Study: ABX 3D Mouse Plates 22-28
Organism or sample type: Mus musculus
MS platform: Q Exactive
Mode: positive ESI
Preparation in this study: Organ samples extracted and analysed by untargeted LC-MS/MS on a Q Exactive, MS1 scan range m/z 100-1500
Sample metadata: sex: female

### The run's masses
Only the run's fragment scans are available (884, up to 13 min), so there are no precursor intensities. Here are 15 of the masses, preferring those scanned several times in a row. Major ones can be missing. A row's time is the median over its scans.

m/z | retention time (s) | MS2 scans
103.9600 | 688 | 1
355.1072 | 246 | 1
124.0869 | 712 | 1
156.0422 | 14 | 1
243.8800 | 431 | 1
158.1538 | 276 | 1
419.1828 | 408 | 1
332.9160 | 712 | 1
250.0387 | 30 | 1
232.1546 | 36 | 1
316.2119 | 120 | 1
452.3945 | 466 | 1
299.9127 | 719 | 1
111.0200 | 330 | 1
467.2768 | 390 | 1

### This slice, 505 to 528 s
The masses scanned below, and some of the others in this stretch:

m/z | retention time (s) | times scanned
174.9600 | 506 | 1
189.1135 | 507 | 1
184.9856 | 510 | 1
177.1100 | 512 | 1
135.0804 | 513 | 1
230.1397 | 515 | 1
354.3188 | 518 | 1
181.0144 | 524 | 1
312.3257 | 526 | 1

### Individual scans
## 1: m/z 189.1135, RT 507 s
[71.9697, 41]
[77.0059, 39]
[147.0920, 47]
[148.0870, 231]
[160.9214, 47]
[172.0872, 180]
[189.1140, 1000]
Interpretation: Composition C10H13N4+; not identified further. Estimated probability 1.00.
Annotated peaks:
- m/z 147.0920 C9H11N2+ loss of CH2N2
- m/z 148.0870 C8H10N3+ loss of C2H3N
- m/z 172.0872 C10H10N3+ loss of NH3
- m/z 189.1140 C10H13N4+ precursor

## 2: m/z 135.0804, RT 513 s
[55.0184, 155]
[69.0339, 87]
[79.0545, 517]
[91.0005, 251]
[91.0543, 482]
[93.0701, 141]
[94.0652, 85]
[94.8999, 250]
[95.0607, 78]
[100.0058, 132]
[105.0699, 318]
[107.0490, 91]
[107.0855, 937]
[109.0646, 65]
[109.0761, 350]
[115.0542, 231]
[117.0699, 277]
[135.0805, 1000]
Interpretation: Composition C9H11O+; not identified further. Estimated probability 1.00.
Annotated peaks:
- m/z 55.0184 C3H3O+ loss of C6H8
- m/z 69.0339 C4H5O+ loss of C5H6
- m/z 79.0545 C6H7+ loss of C3H4O
- m/z 91.0543 C7H7+ loss of C2H4O
- m/z 93.0701 C7H9+ loss of C2H2O
- m/z 105.0699 C8H9+ loss of CH2O
- m/z 107.0490 C7H7O+ loss of C2H4
- m/z 107.0855 C8H11+ loss of CO
- m/z 109.0646 C7H9O+ loss of C2H2
- m/z 117.0699 C9H9+ loss of H2O
- m/z 135.0805 C9H11O+ precursor

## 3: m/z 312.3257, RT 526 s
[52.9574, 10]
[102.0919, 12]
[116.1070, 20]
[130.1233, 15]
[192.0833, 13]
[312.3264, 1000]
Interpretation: Ion C20H42NO+, likely [M+H]+ of C20H41NO; structure open. Estimated probability 0.90.
Annotated peaks:
- m/z 102.0919 C5H12NO+
- m/z 116.1070 C6H14NO+
- m/z 130.1233 C7H16NO+
- m/z 312.3264 C20H42NO+ precursor
Chance of each structure for C20H41NO [M+H]+:
- 2,6-dimethyl-4-tetradecylmorpholine, CCCCCCCCCCCCCCN1CC(C)OC(C)C1, p=0.40
- not listed, p=0.60

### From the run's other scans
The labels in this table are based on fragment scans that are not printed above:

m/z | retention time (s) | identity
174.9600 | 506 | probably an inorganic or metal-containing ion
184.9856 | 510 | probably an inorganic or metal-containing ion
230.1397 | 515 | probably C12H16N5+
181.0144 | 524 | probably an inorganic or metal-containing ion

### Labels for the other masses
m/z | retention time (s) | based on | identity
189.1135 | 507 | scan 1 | C10H13N4+
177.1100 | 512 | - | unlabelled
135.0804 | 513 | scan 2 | C9H11O+
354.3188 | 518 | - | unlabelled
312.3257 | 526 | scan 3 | probably C20H41NO [M+H]+